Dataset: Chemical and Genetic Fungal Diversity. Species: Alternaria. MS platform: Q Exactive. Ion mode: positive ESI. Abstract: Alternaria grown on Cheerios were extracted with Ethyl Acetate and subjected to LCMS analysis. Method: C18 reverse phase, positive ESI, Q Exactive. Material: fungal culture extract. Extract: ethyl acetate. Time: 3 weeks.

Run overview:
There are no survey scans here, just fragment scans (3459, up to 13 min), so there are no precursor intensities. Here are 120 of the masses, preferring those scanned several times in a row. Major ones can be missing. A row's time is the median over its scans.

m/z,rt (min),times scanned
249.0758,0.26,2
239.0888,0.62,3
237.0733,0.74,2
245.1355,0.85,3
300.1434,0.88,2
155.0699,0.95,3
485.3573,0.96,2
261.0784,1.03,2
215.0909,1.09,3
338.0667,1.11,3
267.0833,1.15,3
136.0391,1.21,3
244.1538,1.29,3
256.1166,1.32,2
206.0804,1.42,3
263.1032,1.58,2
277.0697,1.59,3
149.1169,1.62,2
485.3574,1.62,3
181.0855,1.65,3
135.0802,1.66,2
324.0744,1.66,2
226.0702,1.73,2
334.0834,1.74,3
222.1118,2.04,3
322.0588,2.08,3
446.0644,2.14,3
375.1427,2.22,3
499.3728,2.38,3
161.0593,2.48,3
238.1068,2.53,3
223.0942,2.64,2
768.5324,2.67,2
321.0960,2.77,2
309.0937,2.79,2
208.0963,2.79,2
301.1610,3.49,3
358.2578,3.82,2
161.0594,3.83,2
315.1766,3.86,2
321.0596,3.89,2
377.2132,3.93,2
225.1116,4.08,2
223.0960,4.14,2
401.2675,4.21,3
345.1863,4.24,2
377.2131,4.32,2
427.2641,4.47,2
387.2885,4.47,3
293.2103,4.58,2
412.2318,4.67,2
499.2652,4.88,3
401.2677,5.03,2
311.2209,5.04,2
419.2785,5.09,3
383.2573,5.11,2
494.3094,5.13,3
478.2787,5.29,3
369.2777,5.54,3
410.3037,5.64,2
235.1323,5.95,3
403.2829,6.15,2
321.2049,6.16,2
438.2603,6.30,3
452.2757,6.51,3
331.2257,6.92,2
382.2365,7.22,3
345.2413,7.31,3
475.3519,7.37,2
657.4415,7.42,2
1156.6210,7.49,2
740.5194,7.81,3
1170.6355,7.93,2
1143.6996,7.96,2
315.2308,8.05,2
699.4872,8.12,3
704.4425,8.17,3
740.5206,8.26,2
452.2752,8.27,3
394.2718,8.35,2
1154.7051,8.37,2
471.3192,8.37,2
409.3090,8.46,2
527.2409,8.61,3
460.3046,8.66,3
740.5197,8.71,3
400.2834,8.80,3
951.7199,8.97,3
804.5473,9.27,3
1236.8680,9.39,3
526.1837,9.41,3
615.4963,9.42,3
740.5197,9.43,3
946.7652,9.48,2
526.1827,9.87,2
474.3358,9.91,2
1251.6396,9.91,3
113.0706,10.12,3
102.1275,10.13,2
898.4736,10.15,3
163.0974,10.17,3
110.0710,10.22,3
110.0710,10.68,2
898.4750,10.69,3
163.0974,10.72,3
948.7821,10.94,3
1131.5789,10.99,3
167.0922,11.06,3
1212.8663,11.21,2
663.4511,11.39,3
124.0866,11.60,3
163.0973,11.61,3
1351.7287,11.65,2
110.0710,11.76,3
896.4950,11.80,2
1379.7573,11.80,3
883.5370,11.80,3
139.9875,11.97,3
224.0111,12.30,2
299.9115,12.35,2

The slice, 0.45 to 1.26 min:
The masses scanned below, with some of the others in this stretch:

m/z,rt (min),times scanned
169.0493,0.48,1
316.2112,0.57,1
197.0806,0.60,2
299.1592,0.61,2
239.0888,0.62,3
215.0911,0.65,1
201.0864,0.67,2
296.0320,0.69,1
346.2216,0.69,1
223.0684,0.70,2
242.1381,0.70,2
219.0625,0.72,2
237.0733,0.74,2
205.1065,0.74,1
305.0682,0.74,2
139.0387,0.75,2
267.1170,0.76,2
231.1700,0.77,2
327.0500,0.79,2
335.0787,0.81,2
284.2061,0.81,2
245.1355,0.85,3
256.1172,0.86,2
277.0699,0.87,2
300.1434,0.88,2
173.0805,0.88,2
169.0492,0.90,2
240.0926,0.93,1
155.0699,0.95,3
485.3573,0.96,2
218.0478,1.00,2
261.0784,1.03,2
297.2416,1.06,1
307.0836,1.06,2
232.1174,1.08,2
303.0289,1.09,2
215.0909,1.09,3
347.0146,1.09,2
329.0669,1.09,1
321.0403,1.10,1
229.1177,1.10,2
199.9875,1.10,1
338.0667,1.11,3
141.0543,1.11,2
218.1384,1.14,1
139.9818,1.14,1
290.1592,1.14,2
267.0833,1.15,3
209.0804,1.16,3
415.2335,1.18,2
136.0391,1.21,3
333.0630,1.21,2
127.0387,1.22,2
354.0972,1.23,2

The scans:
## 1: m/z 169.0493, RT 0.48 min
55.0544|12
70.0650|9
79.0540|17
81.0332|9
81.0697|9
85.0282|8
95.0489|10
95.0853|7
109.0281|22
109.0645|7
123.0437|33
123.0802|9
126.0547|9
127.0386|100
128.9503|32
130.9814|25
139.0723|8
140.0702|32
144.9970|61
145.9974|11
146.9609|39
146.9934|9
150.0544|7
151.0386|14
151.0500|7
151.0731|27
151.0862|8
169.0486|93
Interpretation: Best ion formula, uncertain: C8H9O4+. This scan alone may not settle the call.

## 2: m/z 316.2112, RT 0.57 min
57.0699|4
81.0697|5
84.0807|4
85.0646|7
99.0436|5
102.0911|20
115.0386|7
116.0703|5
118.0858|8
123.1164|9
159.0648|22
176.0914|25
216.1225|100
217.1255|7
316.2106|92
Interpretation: Tentatively COC(=O)CCC(=O)OCCN1C(C)(C)CC(O)CC1(C)C (C16H29NO5, [M+H]+). Confidence 0.64.
Peak assignments:
57.0699: C4H9+
81.0697: C6H9+
84.0807: C5H10N+
85.0646: C5H9O+
99.0436: C5H7O2+
102.0911: C5H12NO+
115.0386: C5H7O3+
116.0703: C5H10NO2+
118.0858: C5H12NO2+ (C11H18O3 lost)
123.1164: C9H15+ (C7H15NO5 lost)
159.0648: C7H11O4+ (C9H19NO lost)
176.0914: C7H14NO4+ (C9H16O lost)
216.1225: C10H18NO4+ (C6H12O lost)
316.2106: precursor
Possible structures for C16H29NO5 [M+H]+ (probability):
COC(=O)CCC(=O)OCCN1C(C)(C)CC(O)CC1(C)C (64%)
C=C(CC(=O)OC)OOCCN1C(C)(C)CC(O)CC1(C)C (6%)
COC(=O)CCC(=O)OCCN1C(C)(C)CCC(O)C1(C)C (3%)
none of these (27%)

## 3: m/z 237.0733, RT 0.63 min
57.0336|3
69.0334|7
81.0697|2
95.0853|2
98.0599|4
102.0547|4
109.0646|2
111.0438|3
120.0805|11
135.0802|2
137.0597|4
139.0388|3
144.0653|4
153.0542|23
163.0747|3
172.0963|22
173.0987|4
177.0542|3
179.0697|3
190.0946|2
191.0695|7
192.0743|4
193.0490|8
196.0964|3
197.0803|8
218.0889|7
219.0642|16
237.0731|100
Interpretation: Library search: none. No formula scored well. By mass alone: 153.0542 C8H9O3+, 144.0653 C6H10NO3+, 139.0388 C7H7O3+, 137.0597 C8H9O2+, 135.0802 C9H11O+, 111.0438 C6H7O2+, 109.0646 C7H9O+, 102.0547 C4H8NO2+, 98.0599 C5H8NO+, 95.0853 C7H11+, 81.0697 C6H9+, 69.0334 C4H5O+, 57.0336 C3H5O+.

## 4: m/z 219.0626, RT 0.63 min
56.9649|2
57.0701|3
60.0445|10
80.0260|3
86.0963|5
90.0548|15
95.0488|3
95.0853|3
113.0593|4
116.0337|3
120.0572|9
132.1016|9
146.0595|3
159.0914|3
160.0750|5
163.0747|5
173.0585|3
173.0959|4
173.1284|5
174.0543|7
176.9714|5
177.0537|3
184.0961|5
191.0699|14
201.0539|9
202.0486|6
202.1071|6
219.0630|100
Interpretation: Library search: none. No formula scored well. By mass alone: 116.0337 C4H6NO3+, 113.0593 C6H9O2+, 95.0853 C7H11+, 95.0488 C6H7O+, 90.0548 C3H8NO2+, 86.0963 C5H12N+, 60.0445 C2H6NO+, 57.0701 C4H9+. Possible markers: 86.0963 (leucine or isoleucine immonium).

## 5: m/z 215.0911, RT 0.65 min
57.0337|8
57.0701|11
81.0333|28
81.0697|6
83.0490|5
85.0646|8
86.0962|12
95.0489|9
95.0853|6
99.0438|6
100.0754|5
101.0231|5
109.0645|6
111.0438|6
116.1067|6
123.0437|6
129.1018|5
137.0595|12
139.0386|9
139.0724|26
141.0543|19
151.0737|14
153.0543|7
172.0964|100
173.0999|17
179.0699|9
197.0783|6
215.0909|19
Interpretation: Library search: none. No formula scored well. By mass alone: 153.0543 C8H9O3+, 141.0543 C7H9O3+, 139.0386 C7H7O3+, 137.0595 C8H9O2+, 123.0437 C7H7O2+, 111.0438 C6H7O2+, 109.0645 C7H9O+, 99.0438 C5H7O2+, 95.0853 C7H11+, 95.0489 C6H7O+, 85.0646 C5H9O+, 81.0697 C6H9+, 81.0333 C5H5O+, 57.0701 C4H9+, 57.0337 C3H5O+.

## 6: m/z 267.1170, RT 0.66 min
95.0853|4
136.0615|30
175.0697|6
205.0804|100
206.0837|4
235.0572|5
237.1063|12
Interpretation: C8H16N6NaO3+; most likely C8H16N6O3 as [M+Na]+. No structure assigned. Confidence 0.76.
Peak assignments:
136.0615: C5H6N5+
205.0804: C6H10N6NaO+ (C2H6O2 lost)
237.1063: C7H14N6NaO2+ (CH2O lost)
Possible structures for C8H16N6O3 [M+Na]+ (probability):
COCN(COC)c1nc(N)nc(NCO)n1 (47%)
COCNc1nc(NCO)nc(NCOC)n1 (10%)
COCNc1nc(N)nc(N(CO)COC)n1 (5%)
none of these (38%)

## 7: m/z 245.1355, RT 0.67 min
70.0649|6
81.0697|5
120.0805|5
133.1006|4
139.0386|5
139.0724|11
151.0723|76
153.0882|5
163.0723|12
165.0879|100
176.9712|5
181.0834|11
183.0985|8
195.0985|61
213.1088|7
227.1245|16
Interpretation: Elutes with scan 6, and together they fit one molecule, C8H16N6O3, as [M+Na]+ there and [M+H]+ here. So this ion is probably C8H17N6O3+.
Peak assignments:
70.0649: C4H8N+ (C4H9N5O3 lost)
163.0723: C6H7N6+
165.0879: C6H9N6+
181.0834: C6H9N6O+
183.0985: C6H11N6O+ (C2H6O2 lost)
195.0985: C7H11N6O+
213.1088: C7H13N6O2+ (CH4O lost)
227.1245: C8H15N6O2+ (H2O lost)

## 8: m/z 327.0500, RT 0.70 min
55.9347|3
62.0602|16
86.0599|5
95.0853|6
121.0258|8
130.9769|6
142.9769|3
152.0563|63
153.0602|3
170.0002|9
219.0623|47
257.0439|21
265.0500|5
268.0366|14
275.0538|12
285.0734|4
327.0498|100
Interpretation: C12H16NaO7S+; most likely C12H16O7S as [M+Na]+. No structure assigned. Confidence 0.80.
Peak assignments:
95.0853: C7H11+
121.0258: C5H6NaO2+
130.9769: C2H4NaO3S+ (C10H12O4 lost)
142.9769: C3H4NaO3S+ (C9H12O4 lost)
219.0623: C10H12NaO4+ (C2H4O3S lost)
257.0439: C9H14NaO5S+ (C3H2O2 lost)
265.0500: C11H14NaO4S+ (CH2O3 lost)
268.0366: C10H13NaO5S+•
327.0498: precursor

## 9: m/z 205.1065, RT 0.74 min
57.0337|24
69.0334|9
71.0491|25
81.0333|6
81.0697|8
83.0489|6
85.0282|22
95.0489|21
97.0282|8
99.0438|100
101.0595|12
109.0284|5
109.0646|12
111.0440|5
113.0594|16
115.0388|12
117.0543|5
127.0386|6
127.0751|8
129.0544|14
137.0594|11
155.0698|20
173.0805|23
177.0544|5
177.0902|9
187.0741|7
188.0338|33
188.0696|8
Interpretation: Composition C9H17O5+; not identified further. Confidence 0.99.
Peak assignments:
57.0337: C3H5O+ (C6H12O4 lost)
69.0334: C4H5O+ (C5H12O4 lost)
71.0491: C4H7O+ (C5H10O4 lost)
81.0333: C5H5O+
81.0697: C6H9+ (C3H8O5 lost)
83.0489: C5H7O+ (C4H10O4 lost)
85.0282: C4H5O2+ (C5H12O3 lost)
95.0489: C6H7O+
97.0282: C5H5O2+
99.0438: C5H7O2+ (C4H10O3 lost)
101.0595: C5H9O2+ (C4H8O3 lost)
109.0284: C6H5O2+
109.0646: C7H9O+
111.0440: C6H7O2+
113.0594: C6H9O2+ (C3H8O3 lost)
115.0388: C5H7O3+ (C4H10O2 lost)
117.0543: C5H9O3+ (C4H8O2 lost)
127.0386: C6H7O3+
127.0751: C7H11O2+ (C2H6O3 lost)
129.0544: C6H9O3+ (C3H8O2 lost)
137.0594: C8H9O2+
155.0698: C8H11O3+
173.0805: C8H13O4+ (CH4O lost)

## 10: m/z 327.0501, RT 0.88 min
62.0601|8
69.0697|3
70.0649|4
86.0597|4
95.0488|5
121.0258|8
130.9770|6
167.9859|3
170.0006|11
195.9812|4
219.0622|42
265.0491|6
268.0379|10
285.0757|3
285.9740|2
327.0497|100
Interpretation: C12H16NaO7S+; most likely C12H16O7S as [M+Na]+. No structure assigned. Confidence 0.95.
Peak assignments:
69.0697: C5H9+
95.0488: C6H7O+
121.0258: C5H6NaO2+
130.9770: C2H4NaO3S+ (C10H12O4 lost)
219.0622: C10H12NaO4+ (C2H4O3S lost)
265.0491: C11H14NaO4S+ (CH2O3 lost)
268.0379: C10H13NaO5S+•
327.0497: precursor

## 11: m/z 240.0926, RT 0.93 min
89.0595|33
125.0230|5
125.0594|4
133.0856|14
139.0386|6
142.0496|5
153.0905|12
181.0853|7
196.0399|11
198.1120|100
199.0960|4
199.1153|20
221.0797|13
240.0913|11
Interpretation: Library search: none. No formula scored well.

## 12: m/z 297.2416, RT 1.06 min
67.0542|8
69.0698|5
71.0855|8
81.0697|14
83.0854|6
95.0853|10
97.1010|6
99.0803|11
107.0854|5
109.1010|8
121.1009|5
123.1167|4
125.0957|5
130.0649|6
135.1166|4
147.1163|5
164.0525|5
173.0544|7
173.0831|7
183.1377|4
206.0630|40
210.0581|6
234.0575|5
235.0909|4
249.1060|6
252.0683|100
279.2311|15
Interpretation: Composition C18H33O3+; not identified further. This scan alone may not settle the call. Some main peaks are unassigned, so the spectrum may be mixed.

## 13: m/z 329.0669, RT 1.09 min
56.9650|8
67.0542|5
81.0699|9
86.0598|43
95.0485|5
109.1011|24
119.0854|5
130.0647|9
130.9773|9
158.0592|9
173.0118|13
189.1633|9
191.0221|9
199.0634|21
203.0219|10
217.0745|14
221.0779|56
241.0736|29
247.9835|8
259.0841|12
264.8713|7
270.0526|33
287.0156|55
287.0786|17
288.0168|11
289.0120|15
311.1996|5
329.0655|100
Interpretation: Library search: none. No formula scored well. By mass alone: 130.0647 C9H8N+, 119.0854 C9H11+, 109.1011 C8H13+, 95.0485 C6H7O+, 86.0598 C4H8NO+, 81.0699 C6H9+, 67.0542 C5H7+. Possible markers: 130.0647 (indole methylene).

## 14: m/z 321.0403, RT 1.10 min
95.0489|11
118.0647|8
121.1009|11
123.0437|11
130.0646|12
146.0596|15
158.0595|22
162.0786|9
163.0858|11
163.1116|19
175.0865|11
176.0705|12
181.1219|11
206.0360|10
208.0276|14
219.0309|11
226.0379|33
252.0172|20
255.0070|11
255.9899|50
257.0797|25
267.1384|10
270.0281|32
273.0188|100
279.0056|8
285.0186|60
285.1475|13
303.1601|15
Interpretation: [M+H]+ of C12H14Cl2N2O4; a weak lead is NC(=O)c1ccc(C(O)C(CO)NC(=O)C(Cl)Cl)cc1 or something close to it. Confidence 0.51.
Peak assignments:
95.0489: C6H7O+
118.0647: C8H8N+
121.1009: C9H13+ (C3H2Cl2N2O4 lost)
123.0437: C7H7O2+ (C5H8Cl2N2O2 lost)
130.0646: C9H8N+ (C3H7Cl2NO4 lost)
146.0596: C9H8NO+ (C3H7Cl2NO3 lost)
158.0595: C10H8NO+
163.0858: C9H11N2O+ (C3H4Cl2O3 lost)
163.1116: C11H15O+ (CCl2N2O3 lost)
175.0865: C10H11N2O+ (C2H4Cl2O3 lost)
176.0705: C10H10NO2+ (C2H5Cl2NO2 lost)
206.0360: C11H9ClNO+
208.0276: C8H12Cl2NO+ (C4H3NO3 lost)
219.0309: C11H8ClN2O+
226.0379: C11H11ClO3+•
252.0172: C9H12Cl2NO3+ (C3H3NO lost)
255.0070: C11H9Cl2N2O+
273.0188: C11H11Cl2N2O2+ (CH4O2 lost)
285.0186: C12H11Cl2N2O2+ (2 H2O lost)
Possible structures for C12H14Cl2N2O4 [M+H]+ (probability):
NC(=O)c1ccc(C(O)C(CO)NC(=O)C(Cl)Cl)cc1 (41%)
none of these (59%)

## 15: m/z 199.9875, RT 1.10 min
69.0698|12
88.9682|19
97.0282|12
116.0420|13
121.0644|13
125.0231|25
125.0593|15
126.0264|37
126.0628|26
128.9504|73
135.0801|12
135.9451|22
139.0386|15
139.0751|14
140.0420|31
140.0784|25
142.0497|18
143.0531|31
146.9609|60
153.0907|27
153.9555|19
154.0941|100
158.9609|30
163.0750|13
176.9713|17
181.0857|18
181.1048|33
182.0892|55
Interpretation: Probably not a sample metabolite as such: iron adduct ion, FeC5H8N2O3+. This scan alone may not settle the call. Confidence 0.92.

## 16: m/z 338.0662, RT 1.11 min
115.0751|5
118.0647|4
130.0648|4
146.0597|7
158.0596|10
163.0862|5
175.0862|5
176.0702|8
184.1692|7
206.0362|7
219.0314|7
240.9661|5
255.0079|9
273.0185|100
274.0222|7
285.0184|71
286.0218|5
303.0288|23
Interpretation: C12H18Cl2N3O4+; most likely C12H14Cl2N2O4 as [M+NH4]+. No structure assigned. Confidence 0.86. Likely class: Benzene and substituted derivatives.
Peak assignments:
115.0751: C6H11O2+
118.0647: C8H8N+
130.0648: C9H8N+
146.0597: C9H8NO+
158.0596: C10H8NO+
163.0862: C9H11N2O+ (C3H7Cl2NO3 lost)
175.0862: C10H11N2O+
176.0702: C10H10NO2+
206.0362: C11H9ClNO+
219.0314: C11H8ClN2O+
255.0079: C11H9Cl2N2O+
273.0185: C11H11Cl2N2O2+
285.0184: C12H11Cl2N2O2+ (2 H2O + NH3 lost)
303.0288: C12H13Cl2N2O3+ (H2O + NH3 lost)
Possible structures for C12H14Cl2N2O4 [M+NH4]+ (probability):
NC(=O)c1ccc(C(O)C(CO)NC(=O)C(Cl)Cl)cc1 (18%)
O=CNc1ccc(C(O)C(CO)NC(=O)C(Cl)Cl)cc1 (in silico) (12%)
none of these (70%)

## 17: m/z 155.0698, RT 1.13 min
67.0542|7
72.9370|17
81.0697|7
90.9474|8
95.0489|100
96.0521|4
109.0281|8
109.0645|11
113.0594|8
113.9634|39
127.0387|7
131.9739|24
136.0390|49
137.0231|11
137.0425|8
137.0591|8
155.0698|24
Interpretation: Composition C8H11O3+; not identified further. Some main peaks are unassigned, so the spectrum may be mixed.

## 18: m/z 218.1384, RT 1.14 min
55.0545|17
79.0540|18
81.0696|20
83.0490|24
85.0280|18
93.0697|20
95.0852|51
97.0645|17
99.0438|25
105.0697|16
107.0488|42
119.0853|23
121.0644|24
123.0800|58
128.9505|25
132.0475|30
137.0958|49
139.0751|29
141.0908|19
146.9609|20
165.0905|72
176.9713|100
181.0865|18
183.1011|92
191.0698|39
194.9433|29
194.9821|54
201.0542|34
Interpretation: C10H20NO4+; most likely C10H16O4 as [M+NH4]+. No structure assigned. Confidence 0.96.
Peak assignments:
55.0545: C4H7+ (C6H13NO4 lost)
79.0540: C6H7+
81.0696: C6H9+ (C4H11NO4 lost)
83.0490: C5H7O+ (C5H13NO3 lost)
85.0280: C4H5O2+ (C6H15NO2 lost)
93.0697: C7H9+
95.0852: C7H11+ (C3H9NO4 lost)
97.0645: C6H9O+ (C4H11NO3 lost)
99.0438: C5H7O2+ (C5H13NO2 lost)
105.0697: C8H9+
107.0488: C7H7O+
119.0853: C9H11+
121.0644: C8H9O+
123.0800: C8H11O+
137.0958: C9H13O+
139.0751: C8H11O2+
141.0908: C8H13O2+ (C2H7NO2 lost)
165.0905: C10H13O2+ (2 H2O + NH3 lost)
183.1011: C10H15O3+ (H2O + NH3 lost)

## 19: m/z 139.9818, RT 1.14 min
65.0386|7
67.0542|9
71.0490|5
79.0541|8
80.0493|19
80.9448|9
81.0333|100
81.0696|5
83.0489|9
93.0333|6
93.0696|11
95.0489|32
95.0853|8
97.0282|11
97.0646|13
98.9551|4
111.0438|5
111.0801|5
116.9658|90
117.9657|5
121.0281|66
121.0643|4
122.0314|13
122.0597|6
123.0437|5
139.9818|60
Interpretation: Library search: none. No formula scored well.

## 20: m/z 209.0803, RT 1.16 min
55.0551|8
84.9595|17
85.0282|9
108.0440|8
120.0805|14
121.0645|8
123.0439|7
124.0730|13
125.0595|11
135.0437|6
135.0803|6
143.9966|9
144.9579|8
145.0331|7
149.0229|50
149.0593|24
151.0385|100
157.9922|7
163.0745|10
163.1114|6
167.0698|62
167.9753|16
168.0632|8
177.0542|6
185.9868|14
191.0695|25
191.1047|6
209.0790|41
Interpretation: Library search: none. Tentative formulas, best first: C11H13O4+, score 0.96. Under C11H13O4+: fragment formulas: 191.0695 C11H11O3+, 177.0542 C10H9O3+, 167.0698 C9H11O3+, 163.0745 C10H11O2+, 151.0385 C8H7O3+, 149.0593 C9H9O2+, 149.0229 C8H5O3+, 135.0803 C9H11O+, 135.0437 C8H7O2+, 125.0595 C7H9O2+, 123.0439 C7H7O2+, 121.0645 C8H9O+, 85.0282 C4H5O2+, 55.0551 C4H7+. Mass differences fit H2O to 191.0695, C2H2O to 167.0698, C2H4O2 to 149.0593.

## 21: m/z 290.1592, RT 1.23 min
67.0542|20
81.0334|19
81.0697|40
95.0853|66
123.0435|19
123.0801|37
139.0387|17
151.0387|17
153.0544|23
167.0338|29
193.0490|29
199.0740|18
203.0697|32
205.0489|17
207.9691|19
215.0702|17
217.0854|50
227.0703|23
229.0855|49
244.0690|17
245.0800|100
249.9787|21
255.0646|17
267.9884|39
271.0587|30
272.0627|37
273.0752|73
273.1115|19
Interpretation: Composition C13H24NO6+; not identified further. This scan alone may not settle the call. Some main peaks are unassigned, so the spectrum may be mixed.

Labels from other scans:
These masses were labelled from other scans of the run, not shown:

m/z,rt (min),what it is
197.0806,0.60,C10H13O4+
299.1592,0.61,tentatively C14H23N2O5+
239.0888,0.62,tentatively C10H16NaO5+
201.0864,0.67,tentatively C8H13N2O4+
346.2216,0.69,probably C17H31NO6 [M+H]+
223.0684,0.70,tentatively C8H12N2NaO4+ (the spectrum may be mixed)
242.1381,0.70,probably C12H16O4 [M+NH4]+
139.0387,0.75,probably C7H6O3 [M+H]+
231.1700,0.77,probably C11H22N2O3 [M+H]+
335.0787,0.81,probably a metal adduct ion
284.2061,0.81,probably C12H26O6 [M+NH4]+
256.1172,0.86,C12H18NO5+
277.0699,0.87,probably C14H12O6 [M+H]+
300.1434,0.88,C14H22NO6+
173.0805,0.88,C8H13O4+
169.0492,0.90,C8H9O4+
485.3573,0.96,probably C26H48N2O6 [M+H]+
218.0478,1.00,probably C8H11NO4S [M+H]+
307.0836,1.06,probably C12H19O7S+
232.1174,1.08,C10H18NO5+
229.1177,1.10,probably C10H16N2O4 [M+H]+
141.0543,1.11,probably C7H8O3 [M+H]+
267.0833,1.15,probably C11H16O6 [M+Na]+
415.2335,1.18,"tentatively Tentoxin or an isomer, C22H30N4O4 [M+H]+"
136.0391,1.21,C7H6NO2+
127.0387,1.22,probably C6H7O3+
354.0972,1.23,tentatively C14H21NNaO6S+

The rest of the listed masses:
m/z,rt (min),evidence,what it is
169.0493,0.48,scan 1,tentatively C8H9O4+
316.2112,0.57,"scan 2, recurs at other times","tentatively COC(=O)CCC(=O)OCCN1C(C)(C)CC(O)CC1(C)C, C16H29NO5 [M+H]+, usually a lab contaminant (perhaps background, or a peak's tail)"
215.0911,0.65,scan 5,not assigned
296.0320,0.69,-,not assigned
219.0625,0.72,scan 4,not assigned
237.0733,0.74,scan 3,not assigned
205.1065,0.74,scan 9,C9H17O5+
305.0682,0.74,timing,probably [M+H]+ of the molecule that gives 327.0500 (C12H16O7S)
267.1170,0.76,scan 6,probably C8H16N6O3 [M+Na]+
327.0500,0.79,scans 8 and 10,probably C12H16O7S [M+Na]+
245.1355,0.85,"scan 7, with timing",probably [M+H]+ of the molecule that gives 267.1170 (C8H16N6O3)
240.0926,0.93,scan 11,not assigned
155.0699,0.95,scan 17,probably C8H11O3+ (the spectrum may be mixed)
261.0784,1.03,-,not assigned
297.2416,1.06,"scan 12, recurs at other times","probably C18H33O3+ (the spectrum may be mixed) (perhaps background, or a peak's tail)"
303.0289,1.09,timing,probably [M+H-H2O]+ of the molecule that gives 321.0403 (tentatively NC(=O)c1ccc(C(O)C(CO)NC(=O)C(Cl)Cl)cc1 or an isomer)
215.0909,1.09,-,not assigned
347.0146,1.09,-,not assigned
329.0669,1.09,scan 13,not assigned
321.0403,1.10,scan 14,"tentatively NC(=O)c1ccc(C(O)C(CO)NC(=O)C(Cl)Cl)cc1 or an isomer, C12H14Cl2N2O4 [M+H]+"
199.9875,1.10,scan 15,probably an iron adduct ion
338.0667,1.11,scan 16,probably C12H14Cl2N2O4 [M+NH4]+
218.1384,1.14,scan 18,probably C10H16O4 [M+NH4]+
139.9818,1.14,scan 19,not assigned
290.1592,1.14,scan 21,probably C13H24NO6+ (the spectrum may be mixed)
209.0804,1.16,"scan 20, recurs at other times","not assigned (perhaps background, or a peak's tail)"
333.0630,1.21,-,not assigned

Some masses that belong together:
- At 0.76 min, 2 masses probably come from one molecule, C8H16N6O3: 267.1170 [M+Na]+ and 245.1355 [M+H]+.
- At 0.79 min, 2 masses probably come from one molecule, C12H16O7S: 327.0500 [M+Na]+ and 305.0682 [M+H]+.
- At 1.10 min, 2 masses probably come from one molecule, tentatively NC(=O)c1ccc(C(O)C(CO)NC(=O)C(Cl)Cl)cc1 or an isomer (C12H14Cl2N2O4): 321.0403 [M+H]+ and 303.0289 [M+H-H2O]+.